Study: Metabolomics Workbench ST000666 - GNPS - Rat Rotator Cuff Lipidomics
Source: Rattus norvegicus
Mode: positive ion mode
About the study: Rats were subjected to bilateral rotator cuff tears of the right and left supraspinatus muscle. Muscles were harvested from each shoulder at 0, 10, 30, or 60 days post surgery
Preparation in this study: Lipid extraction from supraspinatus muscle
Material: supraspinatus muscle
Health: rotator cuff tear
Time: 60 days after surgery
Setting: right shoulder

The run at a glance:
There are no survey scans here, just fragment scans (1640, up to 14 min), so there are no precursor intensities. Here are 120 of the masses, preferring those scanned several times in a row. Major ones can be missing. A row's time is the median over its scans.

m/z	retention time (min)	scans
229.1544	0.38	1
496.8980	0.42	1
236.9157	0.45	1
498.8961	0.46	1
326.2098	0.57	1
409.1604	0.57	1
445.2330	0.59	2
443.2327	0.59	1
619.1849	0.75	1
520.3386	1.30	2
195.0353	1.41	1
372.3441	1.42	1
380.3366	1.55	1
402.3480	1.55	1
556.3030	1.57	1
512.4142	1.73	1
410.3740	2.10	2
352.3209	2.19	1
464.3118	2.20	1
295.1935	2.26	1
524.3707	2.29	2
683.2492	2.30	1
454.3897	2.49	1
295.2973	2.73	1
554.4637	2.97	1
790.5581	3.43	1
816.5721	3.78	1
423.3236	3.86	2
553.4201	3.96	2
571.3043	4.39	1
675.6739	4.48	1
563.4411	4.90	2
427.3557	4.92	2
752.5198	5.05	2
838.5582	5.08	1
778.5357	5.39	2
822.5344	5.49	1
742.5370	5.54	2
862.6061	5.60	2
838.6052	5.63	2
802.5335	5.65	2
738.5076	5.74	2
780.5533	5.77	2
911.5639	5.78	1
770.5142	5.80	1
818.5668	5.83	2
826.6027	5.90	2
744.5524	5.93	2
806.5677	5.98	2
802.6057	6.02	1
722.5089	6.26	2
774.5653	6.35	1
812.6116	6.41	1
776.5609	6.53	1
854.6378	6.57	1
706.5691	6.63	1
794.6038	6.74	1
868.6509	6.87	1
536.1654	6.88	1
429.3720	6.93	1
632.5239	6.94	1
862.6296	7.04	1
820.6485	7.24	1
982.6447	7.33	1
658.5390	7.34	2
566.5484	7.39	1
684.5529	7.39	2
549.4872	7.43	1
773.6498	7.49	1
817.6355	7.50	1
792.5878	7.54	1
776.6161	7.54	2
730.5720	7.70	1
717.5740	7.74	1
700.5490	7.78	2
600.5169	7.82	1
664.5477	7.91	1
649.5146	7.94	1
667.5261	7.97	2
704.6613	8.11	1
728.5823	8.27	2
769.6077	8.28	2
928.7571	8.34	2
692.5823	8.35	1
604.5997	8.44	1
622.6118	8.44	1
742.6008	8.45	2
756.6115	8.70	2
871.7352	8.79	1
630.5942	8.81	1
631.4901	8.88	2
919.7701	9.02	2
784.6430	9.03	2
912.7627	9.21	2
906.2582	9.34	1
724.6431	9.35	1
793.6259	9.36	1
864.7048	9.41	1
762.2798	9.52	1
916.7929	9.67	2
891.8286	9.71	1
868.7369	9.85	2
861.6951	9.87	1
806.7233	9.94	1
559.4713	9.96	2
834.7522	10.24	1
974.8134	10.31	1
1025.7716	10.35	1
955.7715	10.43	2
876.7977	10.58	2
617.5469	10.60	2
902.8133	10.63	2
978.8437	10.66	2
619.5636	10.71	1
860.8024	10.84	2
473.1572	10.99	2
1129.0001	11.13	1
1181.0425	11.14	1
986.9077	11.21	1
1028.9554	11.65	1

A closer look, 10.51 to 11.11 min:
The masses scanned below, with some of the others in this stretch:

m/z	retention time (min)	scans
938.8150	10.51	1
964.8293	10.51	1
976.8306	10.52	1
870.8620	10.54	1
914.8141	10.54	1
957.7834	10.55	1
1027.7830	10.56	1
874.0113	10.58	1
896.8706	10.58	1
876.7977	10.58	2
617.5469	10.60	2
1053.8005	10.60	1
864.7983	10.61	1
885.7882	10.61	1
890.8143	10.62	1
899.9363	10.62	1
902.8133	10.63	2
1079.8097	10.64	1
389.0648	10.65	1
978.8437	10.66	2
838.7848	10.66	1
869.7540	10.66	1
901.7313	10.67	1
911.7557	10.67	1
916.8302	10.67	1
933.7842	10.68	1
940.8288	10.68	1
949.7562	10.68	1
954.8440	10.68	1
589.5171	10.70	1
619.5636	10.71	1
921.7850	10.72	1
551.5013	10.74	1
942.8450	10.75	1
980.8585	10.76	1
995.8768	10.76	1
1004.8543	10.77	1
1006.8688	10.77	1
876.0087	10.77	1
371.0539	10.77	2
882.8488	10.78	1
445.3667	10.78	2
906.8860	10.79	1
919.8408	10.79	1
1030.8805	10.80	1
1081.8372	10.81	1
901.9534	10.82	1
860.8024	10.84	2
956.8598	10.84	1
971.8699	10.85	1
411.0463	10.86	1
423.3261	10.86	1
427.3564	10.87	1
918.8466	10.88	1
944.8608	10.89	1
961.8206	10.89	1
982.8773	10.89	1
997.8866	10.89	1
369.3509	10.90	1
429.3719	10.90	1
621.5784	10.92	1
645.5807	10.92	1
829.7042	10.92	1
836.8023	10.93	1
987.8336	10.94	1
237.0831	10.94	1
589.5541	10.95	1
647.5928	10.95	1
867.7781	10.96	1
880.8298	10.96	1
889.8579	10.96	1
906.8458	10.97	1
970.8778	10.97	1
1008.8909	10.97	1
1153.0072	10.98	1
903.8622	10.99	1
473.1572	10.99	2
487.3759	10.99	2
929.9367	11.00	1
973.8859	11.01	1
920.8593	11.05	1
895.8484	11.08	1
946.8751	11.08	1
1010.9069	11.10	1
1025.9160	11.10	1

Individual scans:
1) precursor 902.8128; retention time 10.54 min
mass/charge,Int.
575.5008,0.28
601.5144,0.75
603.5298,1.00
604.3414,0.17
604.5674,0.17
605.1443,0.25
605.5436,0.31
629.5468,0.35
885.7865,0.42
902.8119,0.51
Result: [M+NH4]+ of TG 54:3, C57H104O6 (rule-based lipid annotation).
Peak formulas, by exact mass:
902.8119 C57H108NO6+ precursor
885.7865 C57H105O6+ (NH3 lost)
604.5674 C39H74NO3+
575.5008 C37H67O4+

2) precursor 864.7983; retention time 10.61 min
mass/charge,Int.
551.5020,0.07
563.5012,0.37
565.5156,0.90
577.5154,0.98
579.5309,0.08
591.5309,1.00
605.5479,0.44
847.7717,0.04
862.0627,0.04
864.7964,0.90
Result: Level 3: TG 51:1 | C54H102O6 | [M+NH4]+.
Peak formulas, by exact mass:
864.7964 C54H106NO6+ precursor
605.5479 C39H73O4+
563.5012 C36H67O4+
551.5020 C35H67O4+

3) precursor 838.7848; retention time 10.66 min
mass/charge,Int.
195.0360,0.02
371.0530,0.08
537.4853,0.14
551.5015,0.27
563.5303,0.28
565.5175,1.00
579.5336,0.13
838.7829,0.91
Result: Ion formula C52H104NO6+; adduct and structure open. Class: Glycerolipids.
Peak formulas, by exact mass:
838.7829 C52H104NO6+ precursor
579.5336 C37H71O4+
565.5175 C36H69O4+
551.5015 C35H67O4+
537.4853 C34H65O4+

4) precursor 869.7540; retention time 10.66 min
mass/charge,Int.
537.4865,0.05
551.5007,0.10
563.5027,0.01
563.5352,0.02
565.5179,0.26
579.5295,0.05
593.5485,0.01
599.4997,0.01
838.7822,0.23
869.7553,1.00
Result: Appears at about the same time as scan 2, and the two masses fit one molecule, C54H102O6, as [M+NH4]+ there and [M+Na]+ here. Going by this scan only: Ion formula probably C56H101O6+.
Peak formulas, by exact mass:
869.7553 C56H101O6+ precursor
565.5179 C36H69O4+
551.5007 C35H67O4+
537.4865 C34H65O4+

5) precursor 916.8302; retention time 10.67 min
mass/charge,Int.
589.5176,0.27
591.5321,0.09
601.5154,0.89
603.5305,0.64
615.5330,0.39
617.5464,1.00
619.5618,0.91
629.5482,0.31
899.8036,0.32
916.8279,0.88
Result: triacylglycerol; TG 55:3; C58H106O6; [M+NH4]+.
Peak formulas, by exact mass:
916.8279 C58H110NO6+ precursor
899.8036 C58H107O6+ (NH3 lost)
629.5482 C41H73O4+
615.5330 C40H71O4+
591.5321 C38H71O4+
589.5176 C38H69O4+

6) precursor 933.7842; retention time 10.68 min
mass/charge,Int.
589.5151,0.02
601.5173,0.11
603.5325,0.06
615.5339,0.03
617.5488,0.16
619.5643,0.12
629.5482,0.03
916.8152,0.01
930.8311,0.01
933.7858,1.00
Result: Ion formula probably C59H106NaO6+. Class: Glycerolipids.
Peak formulas, by exact mass:
933.7858 C59H106NaO6+ precursor
589.5151 C36H70NaO4+

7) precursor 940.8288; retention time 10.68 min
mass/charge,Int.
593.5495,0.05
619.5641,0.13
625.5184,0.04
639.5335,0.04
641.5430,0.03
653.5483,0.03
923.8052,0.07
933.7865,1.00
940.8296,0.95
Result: Ion formula probably C60H110NO6+.

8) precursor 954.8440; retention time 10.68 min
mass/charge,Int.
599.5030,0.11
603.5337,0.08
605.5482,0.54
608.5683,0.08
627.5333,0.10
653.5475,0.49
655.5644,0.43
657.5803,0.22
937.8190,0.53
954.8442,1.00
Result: triacylglycerol; TG 58:5; C61H108O6; [M+NH4]+.
Peak formulas, by exact mass:
954.8442 C61H112NO6+ precursor
937.8190 C61H109O6+ (NH3 lost)
657.5803 C43H77O4+
655.5644 C43H75O4+
653.5475 C43H73O4+
627.5333 C41H71O4+
605.5482 C39H73O4+
603.5337 C39H71O4+
599.5030 C39H67O4+

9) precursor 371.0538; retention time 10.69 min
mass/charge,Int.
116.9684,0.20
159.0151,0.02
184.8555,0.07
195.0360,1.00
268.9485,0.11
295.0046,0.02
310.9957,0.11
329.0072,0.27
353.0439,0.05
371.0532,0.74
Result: Reads as metal adduct ion.

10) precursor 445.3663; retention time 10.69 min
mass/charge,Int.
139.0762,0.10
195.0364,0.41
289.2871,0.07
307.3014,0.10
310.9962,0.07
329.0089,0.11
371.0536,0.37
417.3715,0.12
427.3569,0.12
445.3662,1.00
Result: Ion formula probably C29H49O3+. A better scan would help confirm this.

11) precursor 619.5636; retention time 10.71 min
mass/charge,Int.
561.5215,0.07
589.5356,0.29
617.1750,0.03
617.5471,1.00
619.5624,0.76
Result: Reads as inorganic or metal-containing ion.

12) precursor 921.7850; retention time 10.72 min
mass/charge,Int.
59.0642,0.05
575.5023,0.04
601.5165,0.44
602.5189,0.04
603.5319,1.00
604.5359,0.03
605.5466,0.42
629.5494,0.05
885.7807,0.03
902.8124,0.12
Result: Elutes with scan 5, and the two masses fit one molecule, C58H106O6, as [M+NH4]+ there and [M+Na]+ here. So this ion is probably C58H106NaO6+.
Peak formulas, by exact mass:
605.5466 C37H74NaO4+

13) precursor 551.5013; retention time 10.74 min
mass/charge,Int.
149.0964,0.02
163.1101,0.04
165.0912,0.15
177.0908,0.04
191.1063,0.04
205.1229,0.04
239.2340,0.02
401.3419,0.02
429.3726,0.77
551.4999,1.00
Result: Formula candidates: C35H67O4+ 0.33. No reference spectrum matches.

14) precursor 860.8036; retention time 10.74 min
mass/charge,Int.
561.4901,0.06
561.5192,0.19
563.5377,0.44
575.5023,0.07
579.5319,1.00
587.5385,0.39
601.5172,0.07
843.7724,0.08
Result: Ion formula probably C55H106NO5+.
Peak formulas, by exact mass:
587.5385 C39H71O3+
579.5319 C37H71O4+
575.5023 C37H67O4+
563.5377 C37H71O3+
561.4901 C36H65O4+

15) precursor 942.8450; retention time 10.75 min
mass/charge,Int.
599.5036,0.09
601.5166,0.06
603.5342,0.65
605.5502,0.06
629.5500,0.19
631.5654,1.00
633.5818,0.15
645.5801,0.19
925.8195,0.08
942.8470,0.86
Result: triacylglycerol; TG 57:4; C60H108O6; [M+NH4]+. Only the total of carbons and double bonds is known.
Peak formulas, by exact mass:
942.8470 C60H112NO6+ precursor
925.8195 C60H109O6+ (NH3 lost)
645.5801 C42H77O4+
633.5818 C41H77O4+
631.5654 C41H75O4+
629.5500 C41H73O4+
605.5502 C39H73O4+
603.5342 C39H71O4+
601.5166 C39H69O4+
599.5036 C39H67O4+

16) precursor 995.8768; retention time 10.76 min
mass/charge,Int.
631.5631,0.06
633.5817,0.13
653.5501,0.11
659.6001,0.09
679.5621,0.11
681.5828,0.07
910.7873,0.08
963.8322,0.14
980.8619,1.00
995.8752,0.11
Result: Ion formula probably C63H115N2O6+. This ion alone may not settle the call.

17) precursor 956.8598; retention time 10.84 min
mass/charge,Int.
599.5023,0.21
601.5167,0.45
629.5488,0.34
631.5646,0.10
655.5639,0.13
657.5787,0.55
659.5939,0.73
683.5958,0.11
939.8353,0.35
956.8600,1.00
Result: [M+NH4]+ of TG 58:4, C61H110O6 (rule-based lipid annotation). Only the total of carbons and double bonds is known.
Peak formulas, by exact mass:
956.8600 C61H114NO6+ precursor
939.8353 C61H111O6+ (NH3 lost)
683.5958 C45H79O4+
657.5787 C43H77O4+
655.5639 C43H75O4+
631.5646 C41H75O4+
629.5488 C41H73O4+
601.5167 C39H69O4+
599.5023 C39H67O4+

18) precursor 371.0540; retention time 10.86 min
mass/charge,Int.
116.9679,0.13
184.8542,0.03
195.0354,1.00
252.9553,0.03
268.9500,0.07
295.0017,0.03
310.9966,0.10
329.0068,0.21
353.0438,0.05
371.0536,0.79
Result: Reads as metal adduct ion.

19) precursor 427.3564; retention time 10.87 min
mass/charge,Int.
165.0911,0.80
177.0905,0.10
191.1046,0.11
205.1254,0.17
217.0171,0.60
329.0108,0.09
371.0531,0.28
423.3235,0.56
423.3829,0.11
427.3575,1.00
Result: C29H47O2+; most likely C29H46O2 as [M+H]+. No structure assigned.

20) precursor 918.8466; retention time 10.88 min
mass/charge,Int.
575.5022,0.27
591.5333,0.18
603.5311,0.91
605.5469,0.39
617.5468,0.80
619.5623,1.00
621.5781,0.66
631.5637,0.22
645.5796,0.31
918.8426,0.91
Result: Lipid: TG 55:2 (C58H108O6, [M+NH4]+).
Peak formulas, by exact mass:
918.8426 C58H112NO6+ precursor
645.5796 C42H77O4+
631.5637 C41H75O4+
591.5333 C38H71O4+
575.5022 C37H67O4+

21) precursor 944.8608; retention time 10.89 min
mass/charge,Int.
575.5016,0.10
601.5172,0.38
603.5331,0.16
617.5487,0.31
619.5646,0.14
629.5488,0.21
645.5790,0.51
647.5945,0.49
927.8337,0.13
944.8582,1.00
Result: Level 3: TG 57:3 | C60H110O6 | [M+NH4]+.
Peak formulas, by exact mass:
944.8582 C60H114NO6+ precursor
927.8337 C60H111O6+ (NH3 lost)
647.5945 C42H79O4+
645.5790 C42H77O4+
629.5488 C41H73O4+
619.5646 C40H75O4+
617.5487 C40H73O4+
603.5331 C39H71O4+
601.5172 C39H69O4+
575.5016 C37H67O4+

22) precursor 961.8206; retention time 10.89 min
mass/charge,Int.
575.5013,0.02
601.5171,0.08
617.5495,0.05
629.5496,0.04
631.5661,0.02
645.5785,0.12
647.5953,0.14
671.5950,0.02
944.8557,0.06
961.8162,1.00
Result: Elutes with scan 17, and together they fit one molecule, C61H110O6, as [M+NH4]+ there and [M+Na]+ here. Without that clue: Ion formula probably C63H109O6+.
Peak formulas, by exact mass:
961.8162 C63H109O6+ precursor
671.5950 C44H79O4+
647.5953 C42H79O4+
645.5785 C42H77O4+
631.5661 C41H75O4+
629.5496 C41H73O4+
617.5495 C40H73O4+
601.5171 C39H69O4+
575.5013 C37H67O4+

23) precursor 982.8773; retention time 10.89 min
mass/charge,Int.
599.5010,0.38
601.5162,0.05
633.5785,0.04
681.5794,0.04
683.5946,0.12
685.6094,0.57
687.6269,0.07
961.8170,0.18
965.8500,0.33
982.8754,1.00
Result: triacylglycerol; TG 60:5; C63H112O6; [M+NH4]+.
Peak formulas, by exact mass:
982.8754 C63H116NO6+ precursor
965.8500 C63H113O6+ (NH3 lost)
687.6269 C45H83O4+
683.5946 C45H79O4+
681.5794 C45H77O4+
633.5785 C41H77O4+
601.5162 C39H69O4+
599.5010 C39H67O4+

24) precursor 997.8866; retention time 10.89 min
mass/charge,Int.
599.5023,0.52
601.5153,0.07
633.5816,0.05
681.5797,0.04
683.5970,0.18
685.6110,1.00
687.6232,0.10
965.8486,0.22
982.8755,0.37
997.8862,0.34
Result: Ion formula probably C63H117N2O6+. This ion alone may not settle the call.
Peak formulas, by exact mass:
997.8862 C63H117N2O6+ precursor
687.6232 C40H83N2O6+
601.5153 C34H69N2O6+

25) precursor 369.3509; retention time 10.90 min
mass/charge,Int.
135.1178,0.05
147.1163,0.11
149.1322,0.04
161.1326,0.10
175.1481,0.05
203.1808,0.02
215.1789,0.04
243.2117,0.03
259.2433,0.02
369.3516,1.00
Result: Ion formula C27H45+; adduct and structure open. Class: Steroids and steroid derivatives.
Peak formulas, by exact mass:
369.3516 C27H45+ precursor
259.2433 C19H31+
243.2117 C18H27+
215.1789 C16H23+
203.1808 C15H23+
175.1481 C13H19+
161.1326 C12H17+
149.1322 C11H17+
147.1163 C11H15+
135.1178 C10H15+

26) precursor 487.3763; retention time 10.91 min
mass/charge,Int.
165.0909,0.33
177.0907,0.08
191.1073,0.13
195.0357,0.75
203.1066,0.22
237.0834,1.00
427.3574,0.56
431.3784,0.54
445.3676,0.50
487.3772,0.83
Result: Neutral losses: C2H2O to 445.3676, C2H4O2 to 427.3574. No formula scored well. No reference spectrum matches.

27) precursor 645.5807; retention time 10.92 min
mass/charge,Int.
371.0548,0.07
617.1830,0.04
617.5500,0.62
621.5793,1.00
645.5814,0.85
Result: Neutral losses: C2H4 to 617.5500. Formula candidates: C42H77O4+ 0.76. If right, neutral C42H76O4, [M+H]+. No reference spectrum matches.

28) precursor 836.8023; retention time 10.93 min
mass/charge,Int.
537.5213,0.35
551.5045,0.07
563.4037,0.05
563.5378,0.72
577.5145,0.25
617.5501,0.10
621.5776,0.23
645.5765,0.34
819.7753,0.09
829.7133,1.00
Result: Ion formula C53H106NO5+; adduct and structure open.

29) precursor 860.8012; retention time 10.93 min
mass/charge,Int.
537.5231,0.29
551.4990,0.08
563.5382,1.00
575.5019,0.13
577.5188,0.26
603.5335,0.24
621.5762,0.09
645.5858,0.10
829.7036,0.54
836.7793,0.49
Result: Ion formula probably C55H106NO5+.
Peak formulas, by exact mass:
645.5858 C42H77O4+
603.5335 C39H71O4+
577.5188 C37H69O4+
575.5019 C37H67O4+
563.5382 C37H71O3+
537.5231 C35H69O3+

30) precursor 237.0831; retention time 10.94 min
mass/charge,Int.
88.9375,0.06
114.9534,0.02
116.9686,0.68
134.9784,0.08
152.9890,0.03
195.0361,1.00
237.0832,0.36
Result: Reads as inorganic or metal-containing ion.

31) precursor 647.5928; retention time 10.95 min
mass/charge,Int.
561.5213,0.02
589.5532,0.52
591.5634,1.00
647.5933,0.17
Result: Reads as inorganic or metal-containing ion.

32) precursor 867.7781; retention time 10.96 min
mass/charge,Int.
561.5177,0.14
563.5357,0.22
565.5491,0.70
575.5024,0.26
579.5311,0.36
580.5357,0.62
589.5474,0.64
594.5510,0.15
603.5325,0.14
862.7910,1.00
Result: Ion formula probably C55H104NaO5+. This ion alone may not settle the call.

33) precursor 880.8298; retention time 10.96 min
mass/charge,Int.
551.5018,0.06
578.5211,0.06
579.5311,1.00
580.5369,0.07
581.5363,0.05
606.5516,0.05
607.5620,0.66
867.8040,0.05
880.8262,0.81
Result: triacylglycerol; TG 52:0; C55H106O6; [M+NH4]+.
Peak formulas, by exact mass:
880.8262 C55H110NO6+ precursor
551.5018 C35H67O4+

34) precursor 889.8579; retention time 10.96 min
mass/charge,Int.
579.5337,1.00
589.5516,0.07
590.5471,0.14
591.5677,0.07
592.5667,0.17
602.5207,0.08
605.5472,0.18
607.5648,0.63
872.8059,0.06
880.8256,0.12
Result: Ion formula probably C58H113O5+.
Peak formulas, by exact mass:
607.5648 C39H75O4+
579.5337 C37H71O4+

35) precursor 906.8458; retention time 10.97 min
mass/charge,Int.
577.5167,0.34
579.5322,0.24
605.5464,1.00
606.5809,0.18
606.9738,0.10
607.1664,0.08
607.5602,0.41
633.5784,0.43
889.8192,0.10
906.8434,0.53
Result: Level 3: TG 54:1 | C57H108O6 | [M+NH4]+.
Peak formulas, by exact mass:
906.8434 C57H112NO6+ precursor
889.8192 C57H109O6+ (NH3 lost)
633.5784 C41H77O4+
606.5809 C39H76NO3+
579.5322 C37H71O4+
577.5167 C37H69O4+

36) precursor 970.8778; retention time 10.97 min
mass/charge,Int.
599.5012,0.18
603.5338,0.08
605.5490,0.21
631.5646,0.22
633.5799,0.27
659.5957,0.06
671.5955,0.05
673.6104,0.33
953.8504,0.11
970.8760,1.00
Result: triacylglycerol; TG 59:4; C62H112O6; [M+NH4]+.
Peak formulas, by exact mass:
970.8760 C62H116NO6+ precursor
953.8504 C62H113O6+ (NH3 lost)
673.6104 C44H81O4+
671.5955 C44H79O4+
659.5957 C43H79O4+
633.5799 C41H77O4+
631.5646 C41H75O4+
605.5490 C39H73O4+
603.5338 C39H71O4+
599.5012 C39H67O4+

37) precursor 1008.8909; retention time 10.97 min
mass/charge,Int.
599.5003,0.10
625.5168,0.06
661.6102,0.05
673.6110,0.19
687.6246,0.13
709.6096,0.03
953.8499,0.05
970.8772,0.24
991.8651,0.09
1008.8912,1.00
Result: Ion formula C65H118NO6+; adduct and structure open. Class: Glycerolipids.
Peak formulas, by exact mass:
1008.8912 C65H118NO6+ precursor
991.8651 C65H115O6+ (NH3 lost)
970.8772 C62H116NO6+ (C3H2 lost)
953.8499 C62H113O6+ (C3H5N lost)
709.6096 C47H81O4+
673.6110 C44H81O4+
661.6102 C43H81O4+
625.5168 C41H69O4+

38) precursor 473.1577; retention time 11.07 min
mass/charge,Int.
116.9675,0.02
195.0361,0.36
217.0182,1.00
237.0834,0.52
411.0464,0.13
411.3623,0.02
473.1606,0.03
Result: The ion at 237.0834 would be the monomer if this is a proton-bound dimer. Formula candidates: C21H30O10P+ 0.23. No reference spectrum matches.

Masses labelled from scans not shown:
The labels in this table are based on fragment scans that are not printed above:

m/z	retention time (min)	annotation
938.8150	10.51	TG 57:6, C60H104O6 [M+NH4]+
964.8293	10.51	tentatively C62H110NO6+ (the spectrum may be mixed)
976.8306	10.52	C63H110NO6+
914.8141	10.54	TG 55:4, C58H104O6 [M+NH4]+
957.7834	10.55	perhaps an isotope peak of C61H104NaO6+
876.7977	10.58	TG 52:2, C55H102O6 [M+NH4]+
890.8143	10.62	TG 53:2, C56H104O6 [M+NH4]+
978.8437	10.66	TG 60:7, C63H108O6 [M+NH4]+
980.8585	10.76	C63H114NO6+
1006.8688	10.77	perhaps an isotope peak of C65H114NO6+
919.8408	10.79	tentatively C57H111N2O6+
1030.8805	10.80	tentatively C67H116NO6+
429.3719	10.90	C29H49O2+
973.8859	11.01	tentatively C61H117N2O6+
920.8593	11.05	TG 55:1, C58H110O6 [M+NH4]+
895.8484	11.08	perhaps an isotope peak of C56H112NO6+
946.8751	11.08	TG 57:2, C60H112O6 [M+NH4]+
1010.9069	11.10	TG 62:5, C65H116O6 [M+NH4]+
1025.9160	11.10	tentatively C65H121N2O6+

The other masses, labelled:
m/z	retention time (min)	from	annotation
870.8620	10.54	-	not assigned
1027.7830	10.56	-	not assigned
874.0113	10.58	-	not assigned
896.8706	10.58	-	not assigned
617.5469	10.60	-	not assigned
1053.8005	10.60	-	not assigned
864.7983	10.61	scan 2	TG 51:1, C54H102O6 [M+NH4]+
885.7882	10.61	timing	probably [M+H]+ of the molecule that gives 902.8133 (TG 54:3)
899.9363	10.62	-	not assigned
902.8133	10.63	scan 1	TG 54:3, C57H104O6 [M+NH4]+
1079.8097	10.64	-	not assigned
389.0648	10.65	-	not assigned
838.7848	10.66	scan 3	C52H104NO6+
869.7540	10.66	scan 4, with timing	tentatively C56H101O6+, though it may just be [M+Na]+ of the molecule that gives 864.7983 (TG 51:1)
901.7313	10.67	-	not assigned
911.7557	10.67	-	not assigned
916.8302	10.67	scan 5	TG 55:3, C58H106O6 [M+NH4]+
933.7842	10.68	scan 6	tentatively C59H106NaO6+
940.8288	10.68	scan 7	tentatively C60H110NO6+
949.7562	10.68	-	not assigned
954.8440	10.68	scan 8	TG 58:5, C61H108O6 [M+NH4]+
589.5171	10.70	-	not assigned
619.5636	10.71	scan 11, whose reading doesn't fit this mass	not assigned
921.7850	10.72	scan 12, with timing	probably [M+Na]+ of the molecule that gives 916.8302 (TG 55:3)
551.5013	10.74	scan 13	not assigned
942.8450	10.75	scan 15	TG 57:4, C60H108O6 [M+NH4]+
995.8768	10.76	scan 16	tentatively C63H115N2O6+
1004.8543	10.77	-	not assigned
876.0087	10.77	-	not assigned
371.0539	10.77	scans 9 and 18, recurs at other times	probably a metal adduct ion (perhaps background, or a peak's tail)
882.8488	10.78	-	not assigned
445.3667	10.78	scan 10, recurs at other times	tentatively C29H49O3+ (perhaps background, or a peak's tail)
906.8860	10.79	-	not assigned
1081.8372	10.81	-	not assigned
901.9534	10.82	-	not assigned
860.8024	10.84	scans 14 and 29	tentatively C55H106NO5+
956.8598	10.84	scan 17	TG 58:4, C61H110O6 [M+NH4]+
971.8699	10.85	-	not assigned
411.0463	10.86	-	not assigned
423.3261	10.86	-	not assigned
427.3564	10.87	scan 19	probably C29H46O2 [M+H]+
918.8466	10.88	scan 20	TG 55:2, C58H108O6 [M+NH4]+
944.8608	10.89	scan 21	TG 57:3, C60H110O6 [M+NH4]+
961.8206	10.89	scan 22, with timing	tentatively C63H109O6+, though it may just be [M+Na]+ of the molecule that gives 956.8598 (TG 58:4)
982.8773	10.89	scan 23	TG 60:5, C63H112O6 [M+NH4]+
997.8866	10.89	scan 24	tentatively C63H117N2O6+
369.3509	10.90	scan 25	C27H45+
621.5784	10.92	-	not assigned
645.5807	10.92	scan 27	not assigned
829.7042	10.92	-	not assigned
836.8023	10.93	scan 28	probably C53H106NO5+
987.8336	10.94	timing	probably [M+Na]+ of the molecule that gives 982.8773 (TG 60:5)
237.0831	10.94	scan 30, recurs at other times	probably an inorganic or metal-containing ion (perhaps background, or a peak's tail)
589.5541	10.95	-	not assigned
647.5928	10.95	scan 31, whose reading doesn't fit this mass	not assigned
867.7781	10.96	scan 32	tentatively C55H104NaO5+
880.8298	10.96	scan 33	TG 52:0, C55H106O6 [M+NH4]+
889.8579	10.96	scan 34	tentatively C58H113O5+
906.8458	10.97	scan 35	TG 54:1, C57H108O6 [M+NH4]+
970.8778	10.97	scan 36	TG 59:4, C62H112O6 [M+NH4]+
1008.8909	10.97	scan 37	C65H118NO6+
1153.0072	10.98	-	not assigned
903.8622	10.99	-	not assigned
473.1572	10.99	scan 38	not assigned
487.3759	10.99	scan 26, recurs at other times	not assigned (perhaps background, or a peak's tail)
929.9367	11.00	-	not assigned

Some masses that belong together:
- At 10.63 min, 2 masses probably come from one molecule, TG 54:3 (C57H104O6): 902.8133 [M+NH4]+ and 885.7882 [M+H]+.
- At 10.67 min, 2 masses probably come from one molecule, TG 55:3 (C58H106O6): 916.8302 [M+NH4]+ and 921.7850 [M+Na]+.
- At 10.89 min, 2 masses probably come from one molecule, TG 60:5 (C63H112O6): 982.8773 [M+NH4]+ and 987.8336 [M+Na]+.